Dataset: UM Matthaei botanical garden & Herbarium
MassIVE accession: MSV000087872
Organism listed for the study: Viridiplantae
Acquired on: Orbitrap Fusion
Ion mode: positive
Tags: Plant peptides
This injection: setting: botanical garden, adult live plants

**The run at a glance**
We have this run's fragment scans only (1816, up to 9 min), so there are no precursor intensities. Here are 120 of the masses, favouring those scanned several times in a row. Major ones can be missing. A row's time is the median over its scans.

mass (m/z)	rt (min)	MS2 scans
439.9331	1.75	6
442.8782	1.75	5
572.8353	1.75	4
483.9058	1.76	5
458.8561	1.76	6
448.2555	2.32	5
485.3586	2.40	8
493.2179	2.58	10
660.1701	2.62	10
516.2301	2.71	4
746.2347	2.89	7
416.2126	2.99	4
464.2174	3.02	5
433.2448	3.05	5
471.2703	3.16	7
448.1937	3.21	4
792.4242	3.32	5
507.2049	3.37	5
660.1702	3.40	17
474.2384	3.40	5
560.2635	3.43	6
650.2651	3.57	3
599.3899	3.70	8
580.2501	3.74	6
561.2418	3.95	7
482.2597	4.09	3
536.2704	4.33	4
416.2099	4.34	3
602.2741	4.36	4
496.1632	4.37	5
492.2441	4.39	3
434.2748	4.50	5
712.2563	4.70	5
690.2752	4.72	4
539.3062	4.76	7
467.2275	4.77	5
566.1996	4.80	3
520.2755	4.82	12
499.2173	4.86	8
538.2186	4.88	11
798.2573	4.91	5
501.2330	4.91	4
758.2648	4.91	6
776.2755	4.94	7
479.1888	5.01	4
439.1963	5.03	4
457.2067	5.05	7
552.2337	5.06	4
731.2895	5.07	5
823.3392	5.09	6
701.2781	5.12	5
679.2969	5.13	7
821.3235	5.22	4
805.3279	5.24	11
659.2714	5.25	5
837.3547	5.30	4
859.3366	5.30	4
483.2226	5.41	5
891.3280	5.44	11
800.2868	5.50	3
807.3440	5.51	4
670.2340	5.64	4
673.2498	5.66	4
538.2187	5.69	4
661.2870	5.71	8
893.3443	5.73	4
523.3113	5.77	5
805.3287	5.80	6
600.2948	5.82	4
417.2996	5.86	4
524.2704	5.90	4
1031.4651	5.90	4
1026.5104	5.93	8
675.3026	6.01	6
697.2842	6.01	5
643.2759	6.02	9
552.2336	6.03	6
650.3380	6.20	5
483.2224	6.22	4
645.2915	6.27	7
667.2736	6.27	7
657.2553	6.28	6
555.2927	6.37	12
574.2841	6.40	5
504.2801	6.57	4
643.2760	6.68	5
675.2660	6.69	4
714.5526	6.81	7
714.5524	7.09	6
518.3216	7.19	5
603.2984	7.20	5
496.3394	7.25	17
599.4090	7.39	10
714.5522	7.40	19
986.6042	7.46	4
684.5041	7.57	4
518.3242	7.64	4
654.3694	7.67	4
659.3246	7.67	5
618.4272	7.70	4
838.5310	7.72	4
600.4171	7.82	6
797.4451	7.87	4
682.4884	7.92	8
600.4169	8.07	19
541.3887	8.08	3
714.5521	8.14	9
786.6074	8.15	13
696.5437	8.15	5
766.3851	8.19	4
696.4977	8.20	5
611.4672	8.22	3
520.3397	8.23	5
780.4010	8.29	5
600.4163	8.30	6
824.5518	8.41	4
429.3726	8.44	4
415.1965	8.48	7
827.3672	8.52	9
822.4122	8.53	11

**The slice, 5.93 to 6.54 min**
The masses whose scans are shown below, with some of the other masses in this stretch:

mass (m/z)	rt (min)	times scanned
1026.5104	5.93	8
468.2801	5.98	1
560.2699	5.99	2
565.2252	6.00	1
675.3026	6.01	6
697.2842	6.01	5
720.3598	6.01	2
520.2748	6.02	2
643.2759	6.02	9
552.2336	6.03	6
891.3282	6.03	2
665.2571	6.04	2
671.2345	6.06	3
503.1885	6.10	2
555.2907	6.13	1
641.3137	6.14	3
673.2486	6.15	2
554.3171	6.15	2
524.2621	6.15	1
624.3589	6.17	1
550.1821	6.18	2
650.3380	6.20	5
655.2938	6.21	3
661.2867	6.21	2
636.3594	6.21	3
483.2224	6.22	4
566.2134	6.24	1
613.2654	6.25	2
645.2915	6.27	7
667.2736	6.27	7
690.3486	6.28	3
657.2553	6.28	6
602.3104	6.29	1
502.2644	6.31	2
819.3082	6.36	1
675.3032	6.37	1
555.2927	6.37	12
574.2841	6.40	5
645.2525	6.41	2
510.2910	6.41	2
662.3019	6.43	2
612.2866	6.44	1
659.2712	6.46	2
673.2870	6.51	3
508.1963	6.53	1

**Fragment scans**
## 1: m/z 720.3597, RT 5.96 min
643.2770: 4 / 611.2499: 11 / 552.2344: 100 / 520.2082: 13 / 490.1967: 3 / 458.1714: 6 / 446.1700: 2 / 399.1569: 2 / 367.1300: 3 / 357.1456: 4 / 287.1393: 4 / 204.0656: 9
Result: No confident formula. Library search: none.

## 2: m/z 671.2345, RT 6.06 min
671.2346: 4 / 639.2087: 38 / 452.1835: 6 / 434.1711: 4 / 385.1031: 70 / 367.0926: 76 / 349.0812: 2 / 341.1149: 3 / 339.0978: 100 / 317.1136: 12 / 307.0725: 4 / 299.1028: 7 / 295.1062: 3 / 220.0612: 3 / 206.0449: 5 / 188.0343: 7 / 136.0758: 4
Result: Ion formula probably C35H35N4O10+.
Peak formulas, by exact mass: 136.0758 = C8H10NO+ | 188.0343 = C10H6NO3+ | 206.0449 = C10H8NO4+ | 299.1028 = C16H15N2O4+ | 307.0725 = C17H11N2O4+ | 317.1136 = C16H17N2O5+ | 339.0978 = C18H15N2O5+ | 367.0926 = C19H15N2O6+ | 385.1031 = C19H17N2O7+ | 639.2087 = C34H31N4O9+ (CH4O lost) | 671.2346 = C35H35N4O10+ precursor

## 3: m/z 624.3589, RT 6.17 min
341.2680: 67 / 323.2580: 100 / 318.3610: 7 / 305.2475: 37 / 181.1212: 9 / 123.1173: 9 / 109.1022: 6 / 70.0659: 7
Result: Tentative formulas, best first: C29H54NO13+ 0.75. Assuming C29H54NO13+: fragment formulas: 341.2680 C20H37O4+, 323.2580 C20H35O3+, 305.2475 C20H33O2+, 123.1173 C9H15+, 109.1022 C8H13+. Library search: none.

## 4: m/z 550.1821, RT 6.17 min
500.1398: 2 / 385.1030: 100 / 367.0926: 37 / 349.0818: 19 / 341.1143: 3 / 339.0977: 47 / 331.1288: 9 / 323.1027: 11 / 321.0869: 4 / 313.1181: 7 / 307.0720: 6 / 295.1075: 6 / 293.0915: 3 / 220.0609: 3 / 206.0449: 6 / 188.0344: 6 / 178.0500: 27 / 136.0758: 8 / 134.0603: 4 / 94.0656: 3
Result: Ion C28H28N3O9+, likely [M+H]+ of C28H27N3O9; structure open.
Peak formulas, by exact mass: 134.0603 = C8H8NO+ | 136.0758 = C8H10NO+ | 178.0500 = C9H8NO3+ | 188.0344 = C10H6NO3+ | 206.0449 = C10H8NO4+ | 295.1075 = C17H15N2O3+ | 307.0720 = C17H11N2O4+ | 313.1181 = C17H17N2O4+ | 321.0869 = C18H13N2O4+ | 323.1027 = C18H15N2O4+ | 331.1288 = C17H19N2O5+ | 339.0977 = C18H15N2O5+ | 349.0818 = C19H13N2O5+ | 367.0926 = C19H15N2O6+ | 385.1030 = C19H17N2O7+

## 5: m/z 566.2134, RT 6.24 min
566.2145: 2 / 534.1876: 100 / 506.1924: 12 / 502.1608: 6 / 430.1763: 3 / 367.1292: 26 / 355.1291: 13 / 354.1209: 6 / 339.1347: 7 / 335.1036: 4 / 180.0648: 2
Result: Neutral losses: CH4O to 534.1876, C2H4O2 to 506.1924. Tentative formulas, best first: C29H32N3O9+ 0.22. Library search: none.

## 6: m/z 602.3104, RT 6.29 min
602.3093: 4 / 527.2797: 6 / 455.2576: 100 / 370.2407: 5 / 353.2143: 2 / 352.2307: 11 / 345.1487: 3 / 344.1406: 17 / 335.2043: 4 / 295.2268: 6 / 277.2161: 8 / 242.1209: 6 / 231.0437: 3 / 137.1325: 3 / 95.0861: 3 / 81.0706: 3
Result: Ion formula probably C28H48N3O9S+. Likely class: Carboxylic acids and derivatives. This ion alone may not settle the call.
Peak formulas, by exact mass: 242.1209 = C12H20NO2S+ | 277.2161 = C18H29O2+ | 295.2268 = C18H31O3+ | 344.1406 = C15H24N2O5S+• | 352.2307 = C20H34NO2S+ | 370.2407 = C20H36NO3S+ | 455.2576 = C23H39N2O5S+ | 527.2797 = C26H43N2O7S+ (C2H5NO2 lost) | 602.3093 = C28H48N3O9S+ precursor

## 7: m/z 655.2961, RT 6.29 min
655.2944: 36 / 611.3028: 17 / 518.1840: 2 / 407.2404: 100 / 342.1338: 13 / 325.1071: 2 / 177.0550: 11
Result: Ion formula probably C30H48NaO14+. This scan alone may not settle the call.
Peak formulas, by exact mass: 177.0550 = C10H9O3+ | 407.2404 = C21H36NaO6+ | 611.3028 = C29H48NaO12+ (CO2 lost) | 655.2944 = C30H48NaO14+ precursor

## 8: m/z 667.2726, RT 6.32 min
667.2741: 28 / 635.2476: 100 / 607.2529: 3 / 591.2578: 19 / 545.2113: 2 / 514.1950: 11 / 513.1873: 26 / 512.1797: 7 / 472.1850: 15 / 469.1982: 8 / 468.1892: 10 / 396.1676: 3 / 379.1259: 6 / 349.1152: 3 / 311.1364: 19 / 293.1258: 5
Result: Ion C35H40N4NaO8+, likely [M+Na]+ of C35H40N4O8; structure open. Likely class: Tetrapyrroles and derivatives.
Peak formulas, by exact mass: 468.1892 = C26H27N3NaO4+ | 472.1850 = C25H27N3NaO5+ | 512.1797 = C27H27N3NaO6+ | 514.1950 = C27H29N3NaO6+ | 591.2578 = C33H36N4NaO5+ (C2H4O3 lost) | 635.2476 = C34H36N4NaO7+ (CH4O lost) | 667.2741 = C35H40N4NaO8+ precursor
Possible structures for C35H40N4O8 [M+Na]+ (probability): 25% C=CC1=C(C)C(Cc2[nH]c(C3c4[nH]c(Cc5[nH]c(C=O)c(C)c5CCO)c(C)c4C(=O)C3C(=O)OC)c(CCC(=O)O)c2C)NC1=O | 75% something else

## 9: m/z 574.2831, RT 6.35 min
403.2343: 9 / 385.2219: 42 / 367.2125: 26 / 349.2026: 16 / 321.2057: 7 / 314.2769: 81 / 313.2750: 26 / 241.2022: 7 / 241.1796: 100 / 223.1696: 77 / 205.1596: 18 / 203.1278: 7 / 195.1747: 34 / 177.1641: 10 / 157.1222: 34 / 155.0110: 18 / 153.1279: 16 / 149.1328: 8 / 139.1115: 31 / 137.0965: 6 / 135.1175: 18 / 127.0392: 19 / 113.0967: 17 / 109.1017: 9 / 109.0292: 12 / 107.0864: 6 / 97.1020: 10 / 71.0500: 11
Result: Ion formula probably C27H44NO12+.
Peak formulas, by exact mass: 71.0500 = C4H7O+ | 97.1020 = C7H13+ | 107.0864 = C8H11+ | 109.0292 = C6H5O2+ | 109.1017 = C8H13+ | 113.0967 = C7H13O+ | 127.0392 = C6H7O3+ | 135.1175 = C10H15+ | 137.0965 = C9H13O+ | 139.1115 = C9H15O+ | 149.1328 = C11H17+ | 153.1279 = C10H17O+ | 157.1222 = C9H17O2+ | 177.1641 = C13H21+ | 195.1747 = C13H23O+ | 203.1278 = C10H19O4+ | 205.1596 = C14H21O+ | 223.1696 = C14H23O2+ | 241.1796 = C14H25O3+ | 313.2750 = C19H37O3+ | 321.2057 = C19H29O4+ | 349.2026 = C20H29O5+ | 367.2125 = C20H31O6+ | 385.2219 = C20H33O7+ | 403.2343 = C20H35O8+

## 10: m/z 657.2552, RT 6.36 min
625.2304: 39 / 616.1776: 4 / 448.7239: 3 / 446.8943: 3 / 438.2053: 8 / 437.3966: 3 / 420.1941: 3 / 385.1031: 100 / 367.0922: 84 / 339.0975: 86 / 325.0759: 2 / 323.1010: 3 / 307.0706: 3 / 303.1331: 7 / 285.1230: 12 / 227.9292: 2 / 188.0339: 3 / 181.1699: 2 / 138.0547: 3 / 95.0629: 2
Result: Ion formula probably C35H37N4O9+.
Peak formulas, by exact mass: 285.1230 = C16H17N2O3+ | 339.0975 = C18H15N2O5+ | 367.0922 = C19H15N2O6+ | 385.1031 = C19H17N2O7+ | 625.2304 = C34H33N4O8+ (CH4O lost)

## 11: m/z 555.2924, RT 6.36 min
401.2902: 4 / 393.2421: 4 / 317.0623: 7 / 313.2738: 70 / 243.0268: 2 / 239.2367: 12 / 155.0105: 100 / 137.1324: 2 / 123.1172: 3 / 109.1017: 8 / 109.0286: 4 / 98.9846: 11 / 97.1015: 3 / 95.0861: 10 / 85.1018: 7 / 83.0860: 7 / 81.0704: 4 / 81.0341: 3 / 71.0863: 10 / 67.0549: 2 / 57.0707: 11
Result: Probably LPI 16:0, C25H49O12P, as [M+H-H2O]+.
Peak formulas, by exact mass: 57.0707 = C4H9+ | 71.0863 = C5H11+ | 81.0704 = C6H9+ | 83.0860 = C6H11+ | 85.1018 = C6H13+ | 95.0861 = C7H11+ | 98.9846 = H4O4P+ | 109.1017 = C8H13+ | 155.0105 = C3H8O5P+ | 239.2367 = C16H31O+ | 313.2738 = C19H37O3+

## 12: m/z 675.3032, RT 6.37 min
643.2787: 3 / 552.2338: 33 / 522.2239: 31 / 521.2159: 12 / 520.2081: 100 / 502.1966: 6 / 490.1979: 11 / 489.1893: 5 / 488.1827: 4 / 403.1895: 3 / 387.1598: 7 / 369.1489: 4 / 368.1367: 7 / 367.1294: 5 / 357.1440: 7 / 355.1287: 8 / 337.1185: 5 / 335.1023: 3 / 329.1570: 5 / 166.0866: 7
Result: Low-mass fragments fit 166.0866 C9H12NO2+. Tentative formulas, best first: C37H47N4O4S2+ 0.44. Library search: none.

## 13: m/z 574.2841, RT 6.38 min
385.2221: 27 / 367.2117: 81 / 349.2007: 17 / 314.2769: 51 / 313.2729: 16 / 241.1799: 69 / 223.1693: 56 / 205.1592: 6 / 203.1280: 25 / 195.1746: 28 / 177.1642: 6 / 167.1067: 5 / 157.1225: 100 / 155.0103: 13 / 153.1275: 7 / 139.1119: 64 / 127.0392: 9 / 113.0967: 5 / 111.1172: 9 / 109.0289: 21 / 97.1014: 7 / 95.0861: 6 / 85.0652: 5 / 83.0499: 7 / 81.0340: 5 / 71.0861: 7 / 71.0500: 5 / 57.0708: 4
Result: Ion formula probably C27H44NO12+.
Peak formulas, by exact mass: 57.0708 = C4H9+ | 71.0500 = C4H7O+ | 71.0861 = C5H11+ | 81.0340 = C5H5O+ | 83.0499 = C5H7O+ | 85.0652 = C5H9O+ | 95.0861 = C7H11+ | 97.1014 = C7H13+ | 109.0289 = C6H5O2+ | 111.1172 = C8H15+ | 113.0967 = C7H13O+ | 127.0392 = C6H7O3+ | 139.1119 = C9H15O+ | 153.1275 = C10H17O+ | 157.1225 = C9H17O2+ | 167.1067 = C10H15O2+ | 177.1642 = C13H21+ | 195.1746 = C13H23O+ | 203.1280 = C10H19O4+ | 205.1592 = C14H21O+ | 223.1693 = C14H23O2+ | 241.1799 = C14H25O3+ | 349.2007 = C20H29O5+ | 367.2117 = C20H31O6+ | 385.2221 = C20H33O7+

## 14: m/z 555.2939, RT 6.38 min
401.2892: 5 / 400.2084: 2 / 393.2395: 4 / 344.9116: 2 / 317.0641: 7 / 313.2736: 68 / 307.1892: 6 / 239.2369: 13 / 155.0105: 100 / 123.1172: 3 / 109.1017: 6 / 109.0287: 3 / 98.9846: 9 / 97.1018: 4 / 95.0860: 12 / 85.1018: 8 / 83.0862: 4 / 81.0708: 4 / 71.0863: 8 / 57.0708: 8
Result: Probably LPI 16:0, C25H49O12P, as [M+H-H2O]+.
Peak formulas, by exact mass: 57.0708 = C4H9+ | 71.0863 = C5H11+ | 81.0708 = C6H9+ | 85.1018 = C6H13+ | 95.0860 = C7H11+ | 97.1018 = C7H13+ | 98.9846 = H4O4P+ | 109.1017 = C8H13+ | 155.0105 = C3H8O5P+ | 239.2369 = C16H31O+ | 313.2736 = C19H37O3+ | 317.0641 = C9H18O10P+ | 393.2395 = C19H38O6P+ | 401.2892 = C22H41O6+

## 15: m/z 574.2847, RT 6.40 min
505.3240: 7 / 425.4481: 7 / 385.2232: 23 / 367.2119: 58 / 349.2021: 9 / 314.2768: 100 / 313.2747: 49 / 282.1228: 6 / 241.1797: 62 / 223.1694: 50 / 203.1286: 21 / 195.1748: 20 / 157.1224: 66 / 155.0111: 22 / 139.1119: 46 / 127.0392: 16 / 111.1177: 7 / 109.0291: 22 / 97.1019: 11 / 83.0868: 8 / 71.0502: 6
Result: Ion formula probably C27H44NO12+.
Peak formulas, by exact mass: 71.0502 = C4H7O+ | 97.1019 = C7H13+ | 109.0291 = C6H5O2+ | 111.1177 = C8H15+ | 127.0392 = C6H7O3+ | 139.1119 = C9H15O+ | 157.1224 = C9H17O2+ | 195.1748 = C13H23O+ | 203.1286 = C10H19O4+ | 223.1694 = C14H23O2+ | 241.1797 = C14H25O3+ | 313.2747 = C19H37O3+ | 349.2021 = C20H29O5+ | 367.2119 = C20H31O6+ | 385.2232 = C20H33O7+

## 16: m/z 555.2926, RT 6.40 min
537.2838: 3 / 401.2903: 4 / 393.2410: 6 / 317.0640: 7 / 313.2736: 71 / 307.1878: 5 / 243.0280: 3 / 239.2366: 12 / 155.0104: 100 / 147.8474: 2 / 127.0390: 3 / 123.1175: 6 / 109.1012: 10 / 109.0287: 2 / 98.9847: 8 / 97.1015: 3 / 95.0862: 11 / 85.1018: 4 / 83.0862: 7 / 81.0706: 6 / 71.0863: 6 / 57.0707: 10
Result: Probably LPI 16:0, C25H49O12P, as [M+H-H2O]+.
Peak formulas, by exact mass: 57.0707 = C4H9+ | 71.0863 = C5H11+ | 81.0706 = C6H9+ | 83.0862 = C6H11+ | 85.1018 = C6H13+ | 95.0862 = C7H11+ | 98.9847 = H4O4P+ | 109.1012 = C8H13+ | 123.1175 = C9H15+ | 155.0104 = C3H8O5P+ | 239.2366 = C16H31O+ | 313.2736 = C19H37O3+ | 317.0640 = C9H18O10P+ | 393.2410 = C19H38O6P+

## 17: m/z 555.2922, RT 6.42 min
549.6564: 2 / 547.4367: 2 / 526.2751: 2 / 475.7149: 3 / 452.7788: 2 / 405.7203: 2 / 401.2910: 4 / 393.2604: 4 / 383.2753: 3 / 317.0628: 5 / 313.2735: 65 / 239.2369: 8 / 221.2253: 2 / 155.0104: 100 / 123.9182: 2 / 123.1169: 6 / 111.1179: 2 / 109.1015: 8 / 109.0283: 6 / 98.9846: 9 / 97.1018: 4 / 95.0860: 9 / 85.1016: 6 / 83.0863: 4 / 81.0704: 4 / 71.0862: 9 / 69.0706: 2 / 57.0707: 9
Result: Probably LPI 16:0, C25H49O12P, as [M+H-H2O]+.
Peak formulas, by exact mass: 57.0707 = C4H9+ | 71.0862 = C5H11+ | 81.0704 = C6H9+ | 83.0863 = C6H11+ | 85.1016 = C6H13+ | 95.0860 = C7H11+ | 97.1018 = C7H13+ | 98.9846 = H4O4P+ | 109.0283 = C6H5O2+ | 109.1015 = C8H13+ | 123.1169 = C9H15+ | 155.0104 = C3H8O5P+ | 239.2369 = C16H31O+ | 313.2735 = C19H37O3+ | 317.0628 = C9H18O10P+

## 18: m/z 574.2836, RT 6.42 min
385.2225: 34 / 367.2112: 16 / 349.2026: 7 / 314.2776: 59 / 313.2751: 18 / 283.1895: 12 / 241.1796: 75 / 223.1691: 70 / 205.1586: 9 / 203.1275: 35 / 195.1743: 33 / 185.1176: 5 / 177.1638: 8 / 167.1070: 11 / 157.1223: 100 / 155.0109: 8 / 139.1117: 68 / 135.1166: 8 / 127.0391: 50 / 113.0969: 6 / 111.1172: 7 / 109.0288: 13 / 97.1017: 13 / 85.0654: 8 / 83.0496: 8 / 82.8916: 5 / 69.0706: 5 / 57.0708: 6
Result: Ion formula probably C27H44NO12+.
Peak formulas, by exact mass: 57.0708 = C4H9+ | 69.0706 = C5H9+ | 83.0496 = C5H7O+ | 85.0654 = C5H9O+ | 97.1017 = C7H13+ | 109.0288 = C6H5O2+ | 111.1172 = C8H15+ | 113.0969 = C7H13O+ | 127.0391 = C6H7O3+ | 135.1166 = C10H15+ | 139.1117 = C9H15O+ | 157.1223 = C9H17O2+ | 167.1070 = C10H15O2+ | 177.1638 = C13H21+ | 185.1176 = C10H17O3+ | 195.1743 = C13H23O+ | 203.1275 = C10H19O4+ | 205.1586 = C14H21O+ | 223.1691 = C14H23O2+ | 241.1796 = C14H25O3+ | 313.2751 = C19H37O3+ | 349.2026 = C20H29O5+ | 367.2112 = C20H31O6+ | 385.2225 = C20H33O7+

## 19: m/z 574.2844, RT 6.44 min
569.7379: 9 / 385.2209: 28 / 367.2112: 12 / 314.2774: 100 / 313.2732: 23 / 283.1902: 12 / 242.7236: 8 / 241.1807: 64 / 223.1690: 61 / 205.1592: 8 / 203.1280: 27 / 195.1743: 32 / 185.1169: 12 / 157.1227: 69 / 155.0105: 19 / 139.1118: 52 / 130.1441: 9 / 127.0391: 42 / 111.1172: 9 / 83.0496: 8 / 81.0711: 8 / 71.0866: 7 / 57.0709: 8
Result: Ion formula probably C27H44NO12+.
Peak formulas, by exact mass: 57.0709 = C4H9+ | 71.0866 = C5H11+ | 83.0496 = C5H7O+ | 111.1172 = C8H15+ | 127.0391 = C6H7O3+ | 139.1118 = C9H15O+ | 157.1227 = C9H17O2+ | 185.1169 = C10H17O3+ | 195.1743 = C13H23O+ | 203.1280 = C10H19O4+ | 205.1592 = C14H21O+ | 223.1690 = C14H23O2+ | 241.1807 = C14H25O3+ | 283.1902 = C16H27O4+ | 313.2732 = C19H37O3+ | 367.2112 = C20H31O6+

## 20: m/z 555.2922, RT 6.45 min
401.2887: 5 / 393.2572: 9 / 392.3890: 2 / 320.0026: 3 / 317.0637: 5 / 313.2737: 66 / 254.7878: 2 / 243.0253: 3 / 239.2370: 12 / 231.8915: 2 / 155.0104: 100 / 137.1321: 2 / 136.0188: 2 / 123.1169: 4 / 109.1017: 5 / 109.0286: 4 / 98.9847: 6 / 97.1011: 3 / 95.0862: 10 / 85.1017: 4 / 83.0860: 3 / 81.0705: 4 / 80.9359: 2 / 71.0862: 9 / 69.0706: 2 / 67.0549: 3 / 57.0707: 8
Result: Probably LPI 16:0, C25H49O12P, as [M+H-H2O]+.
Peak formulas, by exact mass: 57.0707 = C4H9+ | 71.0862 = C5H11+ | 81.0705 = C6H9+ | 85.1017 = C6H13+ | 95.0862 = C7H11+ | 98.9847 = H4O4P+ | 109.1017 = C8H13+ | 155.0104 = C3H8O5P+ | 239.2370 = C16H31O+ | 313.2737 = C19H37O3+ | 317.0637 = C9H18O10P+ | 393.2572 = C23H38O3P+

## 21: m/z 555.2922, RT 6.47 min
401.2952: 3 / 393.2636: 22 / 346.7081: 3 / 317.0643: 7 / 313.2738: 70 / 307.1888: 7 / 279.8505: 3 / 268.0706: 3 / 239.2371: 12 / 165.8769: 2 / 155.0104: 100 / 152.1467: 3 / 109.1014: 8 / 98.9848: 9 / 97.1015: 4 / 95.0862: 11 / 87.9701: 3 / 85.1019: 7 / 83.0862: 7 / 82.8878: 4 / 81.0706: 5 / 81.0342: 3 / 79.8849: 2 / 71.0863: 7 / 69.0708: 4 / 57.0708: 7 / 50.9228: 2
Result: Probably LPI 16:0, C25H49O12P, as [M+H-H2O]+.
Peak formulas, by exact mass: 57.0708 = C4H9+ | 69.0708 = C5H9+ | 71.0863 = C5H11+ | 81.0706 = C6H9+ | 83.0862 = C6H11+ | 85.1019 = C6H13+ | 95.0862 = C7H11+ | 98.9848 = H4O4P+ | 109.1014 = C8H13+ | 155.0104 = C3H8O5P+ | 239.2371 = C16H31O+ | 313.2738 = C19H37O3+ | 317.0643 = C9H18O10P+ | 393.2636 = C23H37O5+

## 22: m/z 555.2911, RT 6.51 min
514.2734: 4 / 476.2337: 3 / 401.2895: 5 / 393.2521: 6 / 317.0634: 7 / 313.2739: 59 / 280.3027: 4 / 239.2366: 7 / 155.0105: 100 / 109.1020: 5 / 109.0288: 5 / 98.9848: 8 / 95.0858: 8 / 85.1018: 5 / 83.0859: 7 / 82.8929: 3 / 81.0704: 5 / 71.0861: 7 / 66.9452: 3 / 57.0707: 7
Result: Probably LPI 16:0, C25H49O12P, as [M+H-H2O]+.
Peak formulas, by exact mass: 57.0707 = C4H9+ | 71.0861 = C5H11+ | 81.0704 = C6H9+ | 83.0859 = C6H11+ | 85.1018 = C6H13+ | 95.0858 = C7H11+ | 98.9848 = H4O4P+ | 109.0288 = C6H5O2+ | 109.1020 = C8H13+ | 155.0105 = C3H8O5P+ | 239.2366 = C16H31O+ | 313.2739 = C19H37O3+ | 317.0634 = C9H18O10P+ | 401.2895 = C22H41O6+

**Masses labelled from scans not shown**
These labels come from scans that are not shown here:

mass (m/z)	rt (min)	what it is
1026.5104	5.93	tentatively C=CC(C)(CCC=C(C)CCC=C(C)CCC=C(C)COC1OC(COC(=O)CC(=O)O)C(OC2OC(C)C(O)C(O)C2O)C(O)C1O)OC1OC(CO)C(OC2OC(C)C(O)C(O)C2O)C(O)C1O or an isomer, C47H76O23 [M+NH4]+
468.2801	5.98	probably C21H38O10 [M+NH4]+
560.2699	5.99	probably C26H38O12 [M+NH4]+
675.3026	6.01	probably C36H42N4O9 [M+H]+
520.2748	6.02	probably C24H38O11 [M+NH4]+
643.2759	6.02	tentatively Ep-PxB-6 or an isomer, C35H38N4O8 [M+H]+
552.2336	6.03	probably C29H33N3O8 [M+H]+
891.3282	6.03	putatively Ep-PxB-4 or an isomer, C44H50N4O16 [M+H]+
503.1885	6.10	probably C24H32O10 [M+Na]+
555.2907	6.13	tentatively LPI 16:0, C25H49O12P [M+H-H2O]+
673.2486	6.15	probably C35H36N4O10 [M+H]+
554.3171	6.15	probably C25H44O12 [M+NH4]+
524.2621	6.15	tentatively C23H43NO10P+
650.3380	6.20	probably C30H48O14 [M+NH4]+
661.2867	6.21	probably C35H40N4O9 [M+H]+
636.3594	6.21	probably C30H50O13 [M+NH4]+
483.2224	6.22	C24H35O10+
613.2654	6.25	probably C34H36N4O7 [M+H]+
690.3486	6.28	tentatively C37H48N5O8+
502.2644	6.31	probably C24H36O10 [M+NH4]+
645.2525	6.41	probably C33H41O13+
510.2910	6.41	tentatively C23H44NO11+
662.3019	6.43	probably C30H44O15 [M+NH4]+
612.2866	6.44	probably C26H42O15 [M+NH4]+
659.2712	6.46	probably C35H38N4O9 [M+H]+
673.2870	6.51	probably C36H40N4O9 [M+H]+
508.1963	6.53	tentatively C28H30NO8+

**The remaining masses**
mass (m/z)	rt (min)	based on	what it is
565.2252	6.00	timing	probably [M+Na]+ of the molecule that gives 560.2699 (C26H38O12)
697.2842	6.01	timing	probably [M+Na]+ of the molecule that gives 675.3026 (C36H42N4O9)
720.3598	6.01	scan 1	no label
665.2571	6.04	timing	probably [M+Na]+ of the molecule that gives 643.2759 (tentatively Ep-PxB-6 or an isomer)
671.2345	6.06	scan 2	tentatively C35H35N4O10+
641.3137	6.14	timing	probably [M+Na]+ of the molecule that gives 636.3594 (C30H50O13)
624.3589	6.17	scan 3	no label
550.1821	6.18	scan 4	probably C28H27N3O9 [M+H]+
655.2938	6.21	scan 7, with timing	probably [M+Na]+ of the molecule that gives 650.3380 (C30H48O14)
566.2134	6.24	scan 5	no label
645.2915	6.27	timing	probably [M+H]+ of the molecule that gives 667.2736 (C35H40N4O8)
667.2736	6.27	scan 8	probably C35H40N4O8 [M+Na]+
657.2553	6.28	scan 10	tentatively C35H37N4O9+
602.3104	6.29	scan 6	tentatively C28H48N3O9S+
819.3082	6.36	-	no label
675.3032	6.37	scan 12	no label
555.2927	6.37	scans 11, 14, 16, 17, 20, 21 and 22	likely LPI 16:0, C25H49O12P [M+H-H2O]+
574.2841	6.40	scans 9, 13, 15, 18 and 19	tentatively C27H44NO12+

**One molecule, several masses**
- At 5.99 min, 2 masses probably come from one molecule, C26H38O12: 560.2699 [M+NH4]+ and 565.2252 [M+Na]+.
- At 6.01 min, 2 masses probably come from one molecule, C36H42N4O9: 675.3026 [M+H]+ and 697.2842 [M+Na]+.
- At 6.02 min, 2 masses probably come from one molecule, tentatively Ep-PxB-6 or an isomer (C35H38N4O8): 643.2759 [M+H]+ and 665.2571 [M+Na]+.
- At 6.20 min, 2 masses probably come from one molecule, C30H48O14: 650.3380 [M+NH4]+ and 655.2938 [M+Na]+.
- At 6.21 min, 2 masses probably come from one molecule, C30H50O13: 636.3594 [M+NH4]+ and 641.3137 [M+Na]+.
- At 6.27 min, 2 masses probably come from one molecule, C35H40N4O8: 667.2736 [M+Na]+ and 645.2915 [M+H]+.